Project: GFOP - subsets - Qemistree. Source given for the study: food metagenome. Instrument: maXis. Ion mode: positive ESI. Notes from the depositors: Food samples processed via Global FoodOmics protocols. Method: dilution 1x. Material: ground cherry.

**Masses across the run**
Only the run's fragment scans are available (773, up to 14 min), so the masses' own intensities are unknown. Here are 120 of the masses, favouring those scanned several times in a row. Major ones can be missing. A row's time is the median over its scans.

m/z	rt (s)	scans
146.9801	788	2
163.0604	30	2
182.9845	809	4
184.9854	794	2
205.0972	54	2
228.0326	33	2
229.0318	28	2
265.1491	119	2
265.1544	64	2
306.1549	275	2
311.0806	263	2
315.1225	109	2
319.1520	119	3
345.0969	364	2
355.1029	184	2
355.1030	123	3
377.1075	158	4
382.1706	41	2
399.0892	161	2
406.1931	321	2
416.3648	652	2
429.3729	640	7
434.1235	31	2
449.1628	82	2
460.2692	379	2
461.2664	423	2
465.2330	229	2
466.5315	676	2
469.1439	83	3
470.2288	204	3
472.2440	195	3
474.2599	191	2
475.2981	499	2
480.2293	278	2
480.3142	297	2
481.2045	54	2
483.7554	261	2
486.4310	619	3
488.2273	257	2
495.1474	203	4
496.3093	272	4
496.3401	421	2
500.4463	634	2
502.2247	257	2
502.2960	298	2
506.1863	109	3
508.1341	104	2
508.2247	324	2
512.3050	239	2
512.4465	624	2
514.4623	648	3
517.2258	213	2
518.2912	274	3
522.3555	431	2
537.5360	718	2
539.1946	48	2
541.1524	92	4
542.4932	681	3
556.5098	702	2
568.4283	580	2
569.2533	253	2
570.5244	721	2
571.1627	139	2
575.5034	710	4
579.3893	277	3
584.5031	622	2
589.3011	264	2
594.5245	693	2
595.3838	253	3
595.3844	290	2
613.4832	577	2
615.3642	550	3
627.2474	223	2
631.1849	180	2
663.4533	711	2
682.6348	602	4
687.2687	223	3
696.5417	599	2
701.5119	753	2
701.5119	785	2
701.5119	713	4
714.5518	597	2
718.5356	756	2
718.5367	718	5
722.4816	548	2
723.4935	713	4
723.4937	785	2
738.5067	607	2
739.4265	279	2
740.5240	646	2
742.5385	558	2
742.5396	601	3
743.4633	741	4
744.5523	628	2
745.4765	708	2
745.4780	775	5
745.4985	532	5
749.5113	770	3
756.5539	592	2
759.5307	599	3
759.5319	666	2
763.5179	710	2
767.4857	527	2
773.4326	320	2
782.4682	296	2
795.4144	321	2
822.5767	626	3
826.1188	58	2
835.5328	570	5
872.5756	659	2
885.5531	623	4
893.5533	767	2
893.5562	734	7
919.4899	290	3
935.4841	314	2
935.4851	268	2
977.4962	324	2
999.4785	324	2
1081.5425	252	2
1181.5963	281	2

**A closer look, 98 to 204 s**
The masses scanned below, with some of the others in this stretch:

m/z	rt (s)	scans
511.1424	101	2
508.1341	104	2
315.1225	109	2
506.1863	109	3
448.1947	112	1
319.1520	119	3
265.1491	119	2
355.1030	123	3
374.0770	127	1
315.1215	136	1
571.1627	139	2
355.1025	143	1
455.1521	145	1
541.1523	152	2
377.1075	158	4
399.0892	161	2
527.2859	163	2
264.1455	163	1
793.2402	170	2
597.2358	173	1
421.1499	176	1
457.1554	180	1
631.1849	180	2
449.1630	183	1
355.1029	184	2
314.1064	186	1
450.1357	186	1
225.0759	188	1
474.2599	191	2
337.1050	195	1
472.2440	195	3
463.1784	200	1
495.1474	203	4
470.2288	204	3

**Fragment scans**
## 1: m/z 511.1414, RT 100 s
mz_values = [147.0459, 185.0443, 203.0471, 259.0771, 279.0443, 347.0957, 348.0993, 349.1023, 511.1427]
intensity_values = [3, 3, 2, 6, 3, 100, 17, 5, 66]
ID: Likely formula C21H28O13 ([M+Na]+, ion C21H28NaO13+).
Assigned peaks:
- 347.0957 = C12H20NaO10+
- 511.1427 = precursor

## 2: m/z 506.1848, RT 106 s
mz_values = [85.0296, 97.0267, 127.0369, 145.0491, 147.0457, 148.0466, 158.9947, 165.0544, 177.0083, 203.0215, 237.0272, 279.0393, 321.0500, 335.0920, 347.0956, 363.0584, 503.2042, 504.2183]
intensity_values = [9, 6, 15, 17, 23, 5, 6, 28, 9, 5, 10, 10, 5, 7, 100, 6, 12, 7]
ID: Likely formula C21H28O13 ([M+NH4]+, ion C21H32NO13+).

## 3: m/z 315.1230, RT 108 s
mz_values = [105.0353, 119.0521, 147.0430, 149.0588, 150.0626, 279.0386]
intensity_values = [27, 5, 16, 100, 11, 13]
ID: [M+H]+ of C18H18O5, probably Diethylene glycol dibenzoate, O=C(OCCOCCOC(=O)c1ccccc1)c1ccccc1. This scan alone may not settle the call.
Structure candidates for C18H18O5 [M+H]+, most likely first:
- Diethylene glycol dibenzoate, O=C(OCCOCCOC(=O)c1ccccc1)c1ccccc1 (83%)
- none of these (17%)
Assigned peaks:
- 147.0430 = C9H7O2+
- 149.0588 = C9H9O2+

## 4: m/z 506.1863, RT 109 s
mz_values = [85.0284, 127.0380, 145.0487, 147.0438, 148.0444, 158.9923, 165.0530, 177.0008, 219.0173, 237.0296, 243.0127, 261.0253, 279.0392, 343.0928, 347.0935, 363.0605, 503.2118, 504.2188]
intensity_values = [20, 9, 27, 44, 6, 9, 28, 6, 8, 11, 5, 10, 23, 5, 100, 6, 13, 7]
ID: Tentative composition C21H32NO13+. This ion alone may not settle the call. Some main peaks are unassigned, so the spectrum may be mixed.

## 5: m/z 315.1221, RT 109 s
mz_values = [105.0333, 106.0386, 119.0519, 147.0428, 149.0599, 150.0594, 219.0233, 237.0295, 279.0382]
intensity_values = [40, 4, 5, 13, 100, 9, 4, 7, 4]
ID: [M+H]+ of C18H18O5, probably Diethylene glycol dibenzoate, O=C(OCCOCCOC(=O)c1ccccc1)c1ccccc1. This scan alone may not settle the call.
Structure candidates for C18H18O5 [M+H]+, most likely first:
- Diethylene glycol dibenzoate, O=C(OCCOCCOC(=O)c1ccccc1)c1ccccc1 (78%)
- none of these (22%)
Assigned peaks:
- 105.0333 = C7H5O+ benzoyl
- 149.0599 = C9H9O2+

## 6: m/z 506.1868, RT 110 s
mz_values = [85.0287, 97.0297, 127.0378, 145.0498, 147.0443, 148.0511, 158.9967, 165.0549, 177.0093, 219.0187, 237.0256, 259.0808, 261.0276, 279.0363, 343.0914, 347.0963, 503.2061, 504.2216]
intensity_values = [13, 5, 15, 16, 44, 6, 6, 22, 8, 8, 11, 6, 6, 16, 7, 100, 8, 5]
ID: Likely formula C21H28O13 ([M+NH4]+, ion C21H32NO13+).
Assigned peaks:
- 85.0287 = C4H5O2+
- 145.0498 = C6H9O4+
- 147.0443 = C9H7O2+
- 165.0549 = C9H9O3+
- 259.0808 = C11H15O7+
- 347.0963 = C14H19O10+

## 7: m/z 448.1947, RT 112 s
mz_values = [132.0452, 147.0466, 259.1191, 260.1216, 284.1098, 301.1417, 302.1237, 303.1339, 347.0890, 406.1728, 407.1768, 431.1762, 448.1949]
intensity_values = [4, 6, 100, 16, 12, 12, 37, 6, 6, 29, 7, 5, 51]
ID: [M+H]+ of C19H25N7O6; best candidate, uncertain: NC1=NC2NCC(CNc3ccc(C(=O)NC(CCC(=O)O)C(=O)O)cc3)NC2C(=O)N1.
Structure candidates for C19H25N7O6 [M+H]+, most likely first:
- NC1=NC2NCC(CNc3ccc(C(=O)NC(CCC(=O)O)C(=O)O)cc3)NC2C(=O)N1 (57%)
- none of these (43%)
Assigned peaks:
- 132.0452 = C8H6NO+
- 259.1191 = C13H15N4O2+
- 284.1098 = C9H14N7O4+
- 302.1237 = C14H16N5O3+
- 406.1728 = C18H24N5O6+
- 448.1949 = precursor

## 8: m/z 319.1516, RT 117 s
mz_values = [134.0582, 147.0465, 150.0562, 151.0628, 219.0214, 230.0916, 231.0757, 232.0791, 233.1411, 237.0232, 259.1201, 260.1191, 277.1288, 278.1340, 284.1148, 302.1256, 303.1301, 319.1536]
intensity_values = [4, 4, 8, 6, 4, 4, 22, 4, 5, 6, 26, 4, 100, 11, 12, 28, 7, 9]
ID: Tentative composition C14H19N6O3+.
Assigned peaks:
- 231.0757 = C12H11N2O3+
- 277.1288 = C13H17N4O3+
- 284.1148 = C14H14N5O2+
- 302.1256 = C14H16N5O3+
- 319.1536 = precursor

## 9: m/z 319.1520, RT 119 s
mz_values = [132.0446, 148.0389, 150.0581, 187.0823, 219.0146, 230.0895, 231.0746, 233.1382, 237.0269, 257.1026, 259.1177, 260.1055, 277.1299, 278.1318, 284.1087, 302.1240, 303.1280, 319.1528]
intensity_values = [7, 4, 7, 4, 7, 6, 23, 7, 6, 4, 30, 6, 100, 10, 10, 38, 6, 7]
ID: Tentative composition C14H19N6O3+.
Assigned peaks:
- 132.0446 = C8H6NO+
- 148.0389 = C8H6NO2+
- 231.0746 = C10H9N5O2+•
- 257.1026 = C13H13N4O2+
- 277.1299 = C13H17N4O3+
- 302.1240 = C14H16N5O3+
- 319.1528 = precursor

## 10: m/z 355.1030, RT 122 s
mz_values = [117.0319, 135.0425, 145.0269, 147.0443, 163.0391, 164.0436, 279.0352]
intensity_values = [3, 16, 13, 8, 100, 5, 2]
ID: Tentative composition C16H19O9+. This ion alone may not settle the call.
Assigned peaks:
- 147.0443 = C9H7O2+
- 163.0391 = C9H7O3+

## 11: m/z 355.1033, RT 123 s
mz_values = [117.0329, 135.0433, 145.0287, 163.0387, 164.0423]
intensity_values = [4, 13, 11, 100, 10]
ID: [M+H]+, C16H18O9, O=C(C=Cc1ccc(O)c(O)c1)OC1CC(O)(C(=O)O)CC(O)C1O, Chlorogenic Acid [level 2] The spectrum does not separate it from Cryptochlorogenic acid (O=C(C=Cc1ccc(O)c(O)c1)OC1C(O)CC(O)(C(=O)O)CC1O).
Assigned peaks:
- 117.0329 = C8H5O+
- 135.0433 = C8H7O2+
- 145.0287 = C9H5O2+
- 163.0387 = C9H7O3+

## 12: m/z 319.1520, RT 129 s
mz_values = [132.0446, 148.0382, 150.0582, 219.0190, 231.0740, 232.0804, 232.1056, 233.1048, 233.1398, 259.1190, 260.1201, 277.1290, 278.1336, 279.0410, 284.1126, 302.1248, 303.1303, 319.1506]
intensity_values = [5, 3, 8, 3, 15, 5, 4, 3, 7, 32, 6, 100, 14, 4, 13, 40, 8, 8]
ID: Tentative composition C14H19N6O3+.
Assigned peaks:
- 132.0446 = C8H6NO+
- 231.0740 = C10H9N5O2+•
- 233.1398 = C12H17N4O+
- 259.1190 = C13H15N4O2+
- 277.1290 = C13H17N4O3+
- 302.1248 = C14H16N5O3+
- 319.1506 = precursor

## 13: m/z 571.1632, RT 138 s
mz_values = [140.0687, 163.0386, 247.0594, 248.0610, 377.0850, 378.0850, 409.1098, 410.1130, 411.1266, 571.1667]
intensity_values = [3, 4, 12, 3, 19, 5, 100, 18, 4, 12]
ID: Likely formula C23H32O15 ([M+Na]+, ion C23H32NaO15+).
Structure candidates for C23H32O15 [M+Na]+, most likely first:
- Sibiricose A1, COc1cc(C=CC(=O)OCC2OC(OC3(CO)OC(CO)C(O)C3O)C(O)C(O)C2O)cc(OC)c1O (7%)
- COC(=O)C1=COC(OC2OC(CO)C(O)C(O)C2O)C2C(COC3OC(CO)C(O)C(O)C3O)=CC=C12 (in silico) (3%)
- none of these (90%)
Assigned peaks:
- 247.0594 = C13H11O5+
- 377.0850 = C16H18NaO9+
- 409.1098 = C17H22NaO10+
- 411.1266 = C17H24NaO10+
- 571.1667 = precursor

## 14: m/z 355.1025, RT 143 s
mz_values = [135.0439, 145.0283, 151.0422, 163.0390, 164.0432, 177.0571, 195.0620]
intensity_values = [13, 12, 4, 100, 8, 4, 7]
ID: [M+H]+ of C16H18O9, probably Chlorogenic Acid, O=C(C=Cc1ccc(O)c(O)c1)OC1CC(O)(C(=O)O)CC(O)C1O.
Structure candidates for C16H18O9 [M+H]+, most likely first:
- Chlorogenic Acid, O=C(C=Cc1ccc(O)c(O)c1)OC1CC(O)(C(=O)O)CC(O)C1O (86%)
- Cryptochlorogenic acid, O=C(C=Cc1ccc(O)c(O)c1)OC1C(O)CC(O)(C(=O)O)CC1O (4%)
- none of these (10%)
Assigned peaks:
- 135.0439 = C8H7O2+
- 145.0283 = C9H5O2+
- 163.0390 = C9H7O3+ caffeoyl acylium

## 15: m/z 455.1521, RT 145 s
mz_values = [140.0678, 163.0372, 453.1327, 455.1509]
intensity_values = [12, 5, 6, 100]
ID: Composition C19H28NaO11+; not identified further. This ion alone may not settle the call.

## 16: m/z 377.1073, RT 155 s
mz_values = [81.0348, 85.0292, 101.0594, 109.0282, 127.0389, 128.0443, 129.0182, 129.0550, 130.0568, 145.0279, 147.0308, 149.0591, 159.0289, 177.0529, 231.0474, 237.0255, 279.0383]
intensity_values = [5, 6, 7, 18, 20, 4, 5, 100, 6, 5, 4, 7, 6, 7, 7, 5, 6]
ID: [M+H]+ of C15H20O11; a weak lead is Furaneol 4-(6-malonylglucoside), CC1=C(OC2OC(COC(=O)CC(=O)O)C(O)C(O)C2O)C(=O)C(C)O1 or something close to it.
Assigned peaks:
- 85.0292 = C4H5O2+
- 101.0594 = C5H9O2+
- 109.0282 = C6H5O2+
- 127.0389 = C6H7O3+
- 129.0182 = C5H5O4+
- 129.0550 = C6H9O3+
- 145.0279 = C9H5O2+
- 149.0591 = C9H9O2+
- 159.0289 = C6H7O5+

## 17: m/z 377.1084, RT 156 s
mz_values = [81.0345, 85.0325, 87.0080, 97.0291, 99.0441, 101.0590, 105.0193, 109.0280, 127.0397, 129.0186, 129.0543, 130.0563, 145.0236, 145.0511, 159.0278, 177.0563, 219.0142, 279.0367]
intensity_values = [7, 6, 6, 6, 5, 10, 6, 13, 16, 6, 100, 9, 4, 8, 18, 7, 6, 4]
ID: Likely formula C15H20O11 ([M+H]+, ion C15H21O11+). This ion alone may not settle the call.
Assigned peaks:
- 87.0080 = C3H3O3+
- 97.0291 = C5H5O2+
- 99.0441 = C5H7O2+
- 101.0590 = C5H9O2+
- 109.0280 = C6H5O2+
- 127.0397 = C6H7O3+
- 129.0186 = C5H5O4+
- 129.0543 = C6H9O3+
- 159.0278 = C6H7O5+
- 219.0142 = C7H7O8+

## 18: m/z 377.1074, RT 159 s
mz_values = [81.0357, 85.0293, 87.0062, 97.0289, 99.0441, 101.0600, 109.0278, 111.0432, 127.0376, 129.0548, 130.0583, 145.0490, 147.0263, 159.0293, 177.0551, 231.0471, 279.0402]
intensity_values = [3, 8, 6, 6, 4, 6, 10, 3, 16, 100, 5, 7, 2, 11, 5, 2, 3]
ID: [M+H]+ of C15H20O11; a weak lead is Furaneol 4-(6-malonylglucoside), CC1=C(OC2OC(COC(=O)CC(=O)O)C(O)C(O)C2O)C(=O)C(C)O1 or something close to it.
Assigned peaks:
- 85.0293 = C4H5O2+
- 97.0289 = C5H5O2+
- 101.0600 = C5H9O2+
- 109.0278 = C6H5O2+
- 129.0548 = C6H9O3+
- 145.0490 = C6H9O4+
- 159.0293 = C6H7O5+
- 177.0551 = C10H9O3+

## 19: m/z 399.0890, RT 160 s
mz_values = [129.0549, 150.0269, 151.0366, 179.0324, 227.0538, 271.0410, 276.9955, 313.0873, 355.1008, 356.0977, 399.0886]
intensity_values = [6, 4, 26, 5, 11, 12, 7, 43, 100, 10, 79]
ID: Appears at about the same time as scan 16, and together they fit one molecule, C15H20O11, as [M+H]+ there and [M+Na]+ here. [M+Na]+ of C15H20O11; a weak lead is Furaneol 4-(6-malonylglucoside), CC1=C(OC2OC(COC(=O)CC(=O)O)C(O)C(O)C2O)C(=O)C(C)O1 or something close to it.
Assigned peaks:
- 129.0549 = C6H9O3+
- 151.0366 = C6H8NaO3+
- 355.1008 = C14H20NaO9+
- 399.0886 = precursor

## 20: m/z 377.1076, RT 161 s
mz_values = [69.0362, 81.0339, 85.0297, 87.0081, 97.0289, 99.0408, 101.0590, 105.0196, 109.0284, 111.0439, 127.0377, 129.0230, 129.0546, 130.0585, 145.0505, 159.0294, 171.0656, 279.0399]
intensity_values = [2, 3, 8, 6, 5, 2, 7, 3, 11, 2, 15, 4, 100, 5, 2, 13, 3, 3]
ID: [M+H]+ of C15H20O11; a weak lead is Furaneol 4-(6-malonylglucoside), CC1=C(OC2OC(COC(=O)CC(=O)O)C(O)C(O)C2O)C(=O)C(C)O1 or something close to it.
Assigned peaks:
- 87.0081 = C3H3O3+
- 97.0289 = C5H5O2+
- 101.0590 = C5H9O2+
- 109.0284 = C6H5O2+
- 129.0546 = C6H9O3+
- 159.0294 = C6H7O5+

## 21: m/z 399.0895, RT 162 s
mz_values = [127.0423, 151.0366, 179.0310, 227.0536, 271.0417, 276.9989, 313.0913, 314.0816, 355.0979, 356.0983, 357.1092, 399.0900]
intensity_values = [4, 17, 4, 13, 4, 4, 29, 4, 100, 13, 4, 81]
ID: Comes out with scan 16, and together they fit one molecule, C15H20O11, as [M+H]+ there and [M+Na]+ here. So this ion is probably C15H20NaO11+.

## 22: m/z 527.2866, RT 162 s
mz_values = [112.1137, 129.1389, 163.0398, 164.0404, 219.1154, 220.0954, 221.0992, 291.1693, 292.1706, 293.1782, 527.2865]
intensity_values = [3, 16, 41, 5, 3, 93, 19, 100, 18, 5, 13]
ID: [M+H]+ of C28H38N4O6; best candidate, uncertain: O=C(C=Cc1ccc(O)c(O)c1)NCCCNCCCCNCCCNC(=O)C=Cc1ccc(O)c(O)c1. Likely class: Cinnamic acids and derivatives.
Structure candidates for C28H38N4O6 [M+H]+, most likely first:
- O=C(C=Cc1ccc(O)c(O)c1)NCCCNCCCCNCCCNC(=O)C=Cc1ccc(O)c(O)c1 (64%)
- NCCCNCCCCN(CCCNC(=O)C=Cc1ccc(O)c(O)c1)C(=O)C=Cc1ccc(O)c(O)c1 (4%)
- NCCCN(CCCCN(CCCN)C(=O)C=Cc1ccc(O)c(O)c1)C(=O)C=Cc1ccc(O)c(O)c1 (4%)
- none of these (28%)
Assigned peaks:
- 129.1389 = C7H17N2+
- 163.0398 = C9H7O3+
- 220.0954 = C10H12N4O2+•
- 291.1693 = C16H23N2O3+
- 527.2865 = precursor

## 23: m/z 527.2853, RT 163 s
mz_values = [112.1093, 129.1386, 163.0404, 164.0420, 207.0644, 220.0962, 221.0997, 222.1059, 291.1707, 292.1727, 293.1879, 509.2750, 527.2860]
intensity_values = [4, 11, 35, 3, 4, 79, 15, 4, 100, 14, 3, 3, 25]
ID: [M+H]+ of C28H38N4O6; best candidate, uncertain: O=C(C=Cc1ccc(O)c(O)c1)NCCCNCCCCNCCCNC(=O)C=Cc1ccc(O)c(O)c1.
Structure candidates for C28H38N4O6 [M+H]+, most likely first:
- O=C(C=Cc1ccc(O)c(O)c1)NCCCNCCCCNCCCNC(=O)C=Cc1ccc(O)c(O)c1 (64%)
- NCCCNCCCCN(CCCNC(=O)C=Cc1ccc(O)c(O)c1)C(=O)C=Cc1ccc(O)c(O)c1 (4%)
- NCCCN(CCCCN(CCCN)C(=O)C=Cc1ccc(O)c(O)c1)C(=O)C=Cc1ccc(O)c(O)c1 (4%)
- none of these (28%)
Assigned peaks:
- 129.1386 = C7H17N2+
- 220.0962 = C12H14NO3+
- 291.1707 = C16H23N2O3+
- 527.2860 = precursor

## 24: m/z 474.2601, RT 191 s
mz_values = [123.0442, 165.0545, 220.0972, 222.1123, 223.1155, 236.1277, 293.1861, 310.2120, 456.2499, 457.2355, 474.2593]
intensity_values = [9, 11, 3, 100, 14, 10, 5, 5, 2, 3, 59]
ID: [M+H]+ of C25H35N3O6, probably Di-dihydrocaffeoyl spermidine, O=C(CCc1ccc(O)c(O)c1)NCCCCNCCCNC(=O)CCc1ccc(O)c(O)c1. Likely class: Phenols.
Structure candidates for C25H35N3O6 [M+H]+, most likely first:
- Di-dihydrocaffeoyl spermidine, O=C(CCc1ccc(O)c(O)c1)NCCCCNCCCNC(=O)CCc1ccc(O)c(O)c1 (80%)
- NCCCCN(CCCNC(=O)CCc1ccc(O)c(O)c1)C(=O)CCc1ccc(O)c(O)c1 (6%)
- NCCCNCCCCN(C(=O)CCc1ccc(O)c(O)c1)C(=O)CCc1ccc(O)c(O)c1 (3%)
- NCCCN(CCCCNC(=O)CCc1ccc(O)c(O)c1)C(=O)CCc1ccc(O)c(O)c1 (3%)
- none of these (8%)
Assigned peaks:
- 123.0442 = C7H7O2+
- 165.0545 = C9H9O3+
- 222.1123 = C12H16NO3+
- 236.1277 = C13H18NO3+
- 293.1861 = C16H25N2O3+
- 310.2120 = C16H28N3O3+
- 474.2593 = precursor

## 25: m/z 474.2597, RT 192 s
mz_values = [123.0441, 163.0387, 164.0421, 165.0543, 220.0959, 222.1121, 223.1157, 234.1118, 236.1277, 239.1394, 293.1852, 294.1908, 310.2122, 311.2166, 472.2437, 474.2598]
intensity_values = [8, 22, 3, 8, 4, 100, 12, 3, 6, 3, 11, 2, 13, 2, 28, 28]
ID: [M+H]+ of C25H35N3O6; best candidate, uncertain: Di-dihydrocaffeoyl spermidine, O=C(CCc1ccc(O)c(O)c1)NCCCCNCCCNC(=O)CCc1ccc(O)c(O)c1.
Structure candidates for C25H35N3O6 [M+H]+, most likely first:
- Di-dihydrocaffeoyl spermidine, O=C(CCc1ccc(O)c(O)c1)NCCCCNCCCNC(=O)CCc1ccc(O)c(O)c1 (65%)
- NCCCCN(CCCNC(=O)CCc1ccc(O)c(O)c1)C(=O)CCc1ccc(O)c(O)c1 (17%)
- NCCCN(CCCCNC(=O)CCc1ccc(O)c(O)c1)C(=O)CCc1ccc(O)c(O)c1 (10%)
- NCCCNCCCCN(C(=O)CCc1ccc(O)c(O)c1)C(=O)CCc1ccc(O)c(O)c1 (7%)
- none of these (1%)
Assigned peaks:
- 123.0441 = C7H7O2+
- 163.0387 = C9H7O3+
- 165.0543 = C9H9O3+
- 222.1121 = C12H16NO3+
- 236.1277 = C13H18NO3+
- 293.1852 = C16H25N2O3+
- 310.2122 = C16H28N3O3+
- 474.2598 = precursor

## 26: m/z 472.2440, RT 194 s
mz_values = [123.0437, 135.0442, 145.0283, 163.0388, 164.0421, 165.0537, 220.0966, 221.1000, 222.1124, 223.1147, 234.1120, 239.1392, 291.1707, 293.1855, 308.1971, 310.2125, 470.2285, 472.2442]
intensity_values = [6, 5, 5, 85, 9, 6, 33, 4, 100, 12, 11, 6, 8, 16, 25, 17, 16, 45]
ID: [M+H]+ of C25H33N3O6; best candidate, uncertain: O=C(C=Cc1ccc(O)c(O)c1)NCCCCNCCCNC(=O)CCc1ccc(O)c(O)c1.
Structure candidates for C25H33N3O6 [M+H]+, most likely first:
- O=C(C=Cc1ccc(O)c(O)c1)NCCCCNCCCNC(=O)CCc1ccc(O)c(O)c1 (67%)
- none of these (33%)
Assigned peaks:
- 123.0437 = C7H7O2+
- 135.0442 = C8H7O2+
- 145.0283 = C9H5O2+
- 163.0388 = C9H7O3+
- 165.0537 = C9H9O3+
- 220.0966 = C12H14NO3+
- 222.1124 = C12H16NO3+
- 234.1120 = C13H16NO3+
- 239.1392 = C12H19N2O3+
- 291.1707 = C16H23N2O3+
- 293.1855 = C16H25N2O3+
- 308.1971 = C16H26N3O3+
- 310.2125 = C16H28N3O3+
- 472.2442 = precursor

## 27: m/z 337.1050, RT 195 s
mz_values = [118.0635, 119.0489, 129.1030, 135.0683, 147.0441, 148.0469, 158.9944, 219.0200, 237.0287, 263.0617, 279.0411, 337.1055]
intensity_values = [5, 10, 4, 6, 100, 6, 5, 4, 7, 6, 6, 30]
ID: [M+Na]+ of C18H18O5, probably Diethylene glycol dibenzoate, O=C(OCCOCCOC(=O)c1ccccc1)c1ccccc1. This ion alone may not settle the call.
Assigned peaks:
- 119.0489 = C8H7O+
- 147.0441 = C9H7O2+
- 337.1055 = precursor

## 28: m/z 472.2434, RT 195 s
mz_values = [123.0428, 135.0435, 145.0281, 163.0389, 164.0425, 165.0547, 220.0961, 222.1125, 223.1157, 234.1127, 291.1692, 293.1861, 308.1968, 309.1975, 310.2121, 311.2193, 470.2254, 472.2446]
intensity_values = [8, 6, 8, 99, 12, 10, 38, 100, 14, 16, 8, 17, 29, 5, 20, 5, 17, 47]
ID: [M+H]+ of C25H33N3O6; best candidate, uncertain: O=C(C=Cc1ccc(O)c(O)c1)NCCCCNCCCNC(=O)CCc1ccc(O)c(O)c1.
Structure candidates for C25H33N3O6 [M+H]+, most likely first:
- O=C(C=Cc1ccc(O)c(O)c1)NCCCCNCCCNC(=O)CCc1ccc(O)c(O)c1 (67%)
- none of these (33%)
Assigned peaks:
- 135.0435 = C8H7O2+
- 145.0281 = C9H5O2+
- 163.0389 = C9H7O3+
- 165.0547 = C9H9O3+
- 220.0961 = C12H14NO3+
- 222.1125 = C12H16NO3+
- 234.1127 = C13H16NO3+
- 291.1692 = C16H23N2O3+
- 293.1861 = C16H25N2O3+
- 308.1968 = C16H26N3O3+
- 310.2121 = C16H28N3O3+
- 472.2446 = precursor

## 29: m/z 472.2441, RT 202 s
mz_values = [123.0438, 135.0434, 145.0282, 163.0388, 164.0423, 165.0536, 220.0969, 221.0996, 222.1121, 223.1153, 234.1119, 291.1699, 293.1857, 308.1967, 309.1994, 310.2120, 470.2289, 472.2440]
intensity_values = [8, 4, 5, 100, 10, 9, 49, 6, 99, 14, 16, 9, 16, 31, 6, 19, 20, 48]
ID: [M+H]+ of C25H33N3O6; best candidate, uncertain: O=C(C=Cc1ccc(O)c(O)c1)NCCCCNCCCNC(=O)CCc1ccc(O)c(O)c1.
Structure candidates for C25H33N3O6 [M+H]+, most likely first:
- O=C(C=Cc1ccc(O)c(O)c1)NCCCCNCCCNC(=O)CCc1ccc(O)c(O)c1 (67%)
- none of these (33%)
Assigned peaks:
- 123.0438 = C7H7O2+
- 135.0434 = C8H7O2+
- 145.0282 = C9H5O2+
- 163.0388 = C9H7O3+
- 165.0536 = C9H9O3+
- 220.0969 = C12H14NO3+
- 222.1121 = C12H16NO3+
- 234.1119 = C13H16NO3+
- 291.1699 = C16H23N2O3+
- 293.1857 = C16H25N2O3+
- 308.1967 = C16H26N3O3+
- 310.2120 = C16H28N3O3+
- 472.2440 = precursor

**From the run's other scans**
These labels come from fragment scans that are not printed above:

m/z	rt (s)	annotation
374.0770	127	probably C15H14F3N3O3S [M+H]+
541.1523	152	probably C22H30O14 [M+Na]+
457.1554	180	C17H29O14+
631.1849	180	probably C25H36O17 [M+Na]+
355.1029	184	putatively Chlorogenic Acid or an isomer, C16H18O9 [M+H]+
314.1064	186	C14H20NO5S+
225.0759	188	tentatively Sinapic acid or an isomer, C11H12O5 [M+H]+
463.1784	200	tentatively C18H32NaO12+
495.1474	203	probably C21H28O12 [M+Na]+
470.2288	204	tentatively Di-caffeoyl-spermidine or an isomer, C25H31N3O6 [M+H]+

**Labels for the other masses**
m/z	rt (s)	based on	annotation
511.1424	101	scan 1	probably C21H28O13 [M+Na]+
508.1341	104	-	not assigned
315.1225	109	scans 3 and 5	likely Diethylene glycol dibenzoate, C18H18O5 [M+H]+, usually a lab contaminant
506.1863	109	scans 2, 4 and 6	probably C21H28O13 [M+NH4]+
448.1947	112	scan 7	tentatively NC1=NC2NCC(CNc3ccc(C(=O)NC(CCC(=O)O)C(=O)O)cc3)NC2C(=O)N1, C19H25N7O6 [M+H]+
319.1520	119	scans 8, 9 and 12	tentatively C14H19N6O3+
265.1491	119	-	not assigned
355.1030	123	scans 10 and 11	putatively Chlorogenic Acid or an isomer, C16H18O9 [M+H]+
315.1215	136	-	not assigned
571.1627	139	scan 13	probably C23H32O15 [M+Na]+
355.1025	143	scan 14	likely Chlorogenic Acid, C16H18O9 [M+H]+
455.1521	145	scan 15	probably C19H28NaO11+
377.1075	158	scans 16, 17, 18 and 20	tentatively Furaneol 4-(6-malonylglucoside) or an isomer, C15H20O11 [M+H]+
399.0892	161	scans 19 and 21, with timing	probably [M+Na]+ of the molecule that gives 377.1075 (tentatively Furaneol 4-(6-malonylglucoside) or an isomer)
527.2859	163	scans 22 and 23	tentatively O=C(C=Cc1ccc(O)c(O)c1)NCCCNCCCCNCCCNC(=O)C=Cc1ccc(O)c(O)c1, C28H38N4O6 [M+H]+
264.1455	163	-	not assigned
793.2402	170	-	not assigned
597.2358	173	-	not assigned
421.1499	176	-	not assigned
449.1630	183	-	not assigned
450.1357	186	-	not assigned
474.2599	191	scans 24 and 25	likely Di-dihydrocaffeoyl spermidine, C25H35N3O6 [M+H]+
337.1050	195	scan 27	likely Diethylene glycol dibenzoate, C18H18O5 [M+Na]+, usually a lab contaminant
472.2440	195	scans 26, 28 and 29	tentatively O=C(C=Cc1ccc(O)c(O)c1)NCCCCNCCCNC(=O)CCc1ccc(O)c(O)c1, C25H33N3O6 [M+H]+

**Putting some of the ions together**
- At 158 s, 2 masses probably come from one molecule, tentatively Furaneol 4-(6-malonylglucoside) or an isomer (C15H20O11): 377.1075 [M+H]+ and 399.0892 [M+Na]+.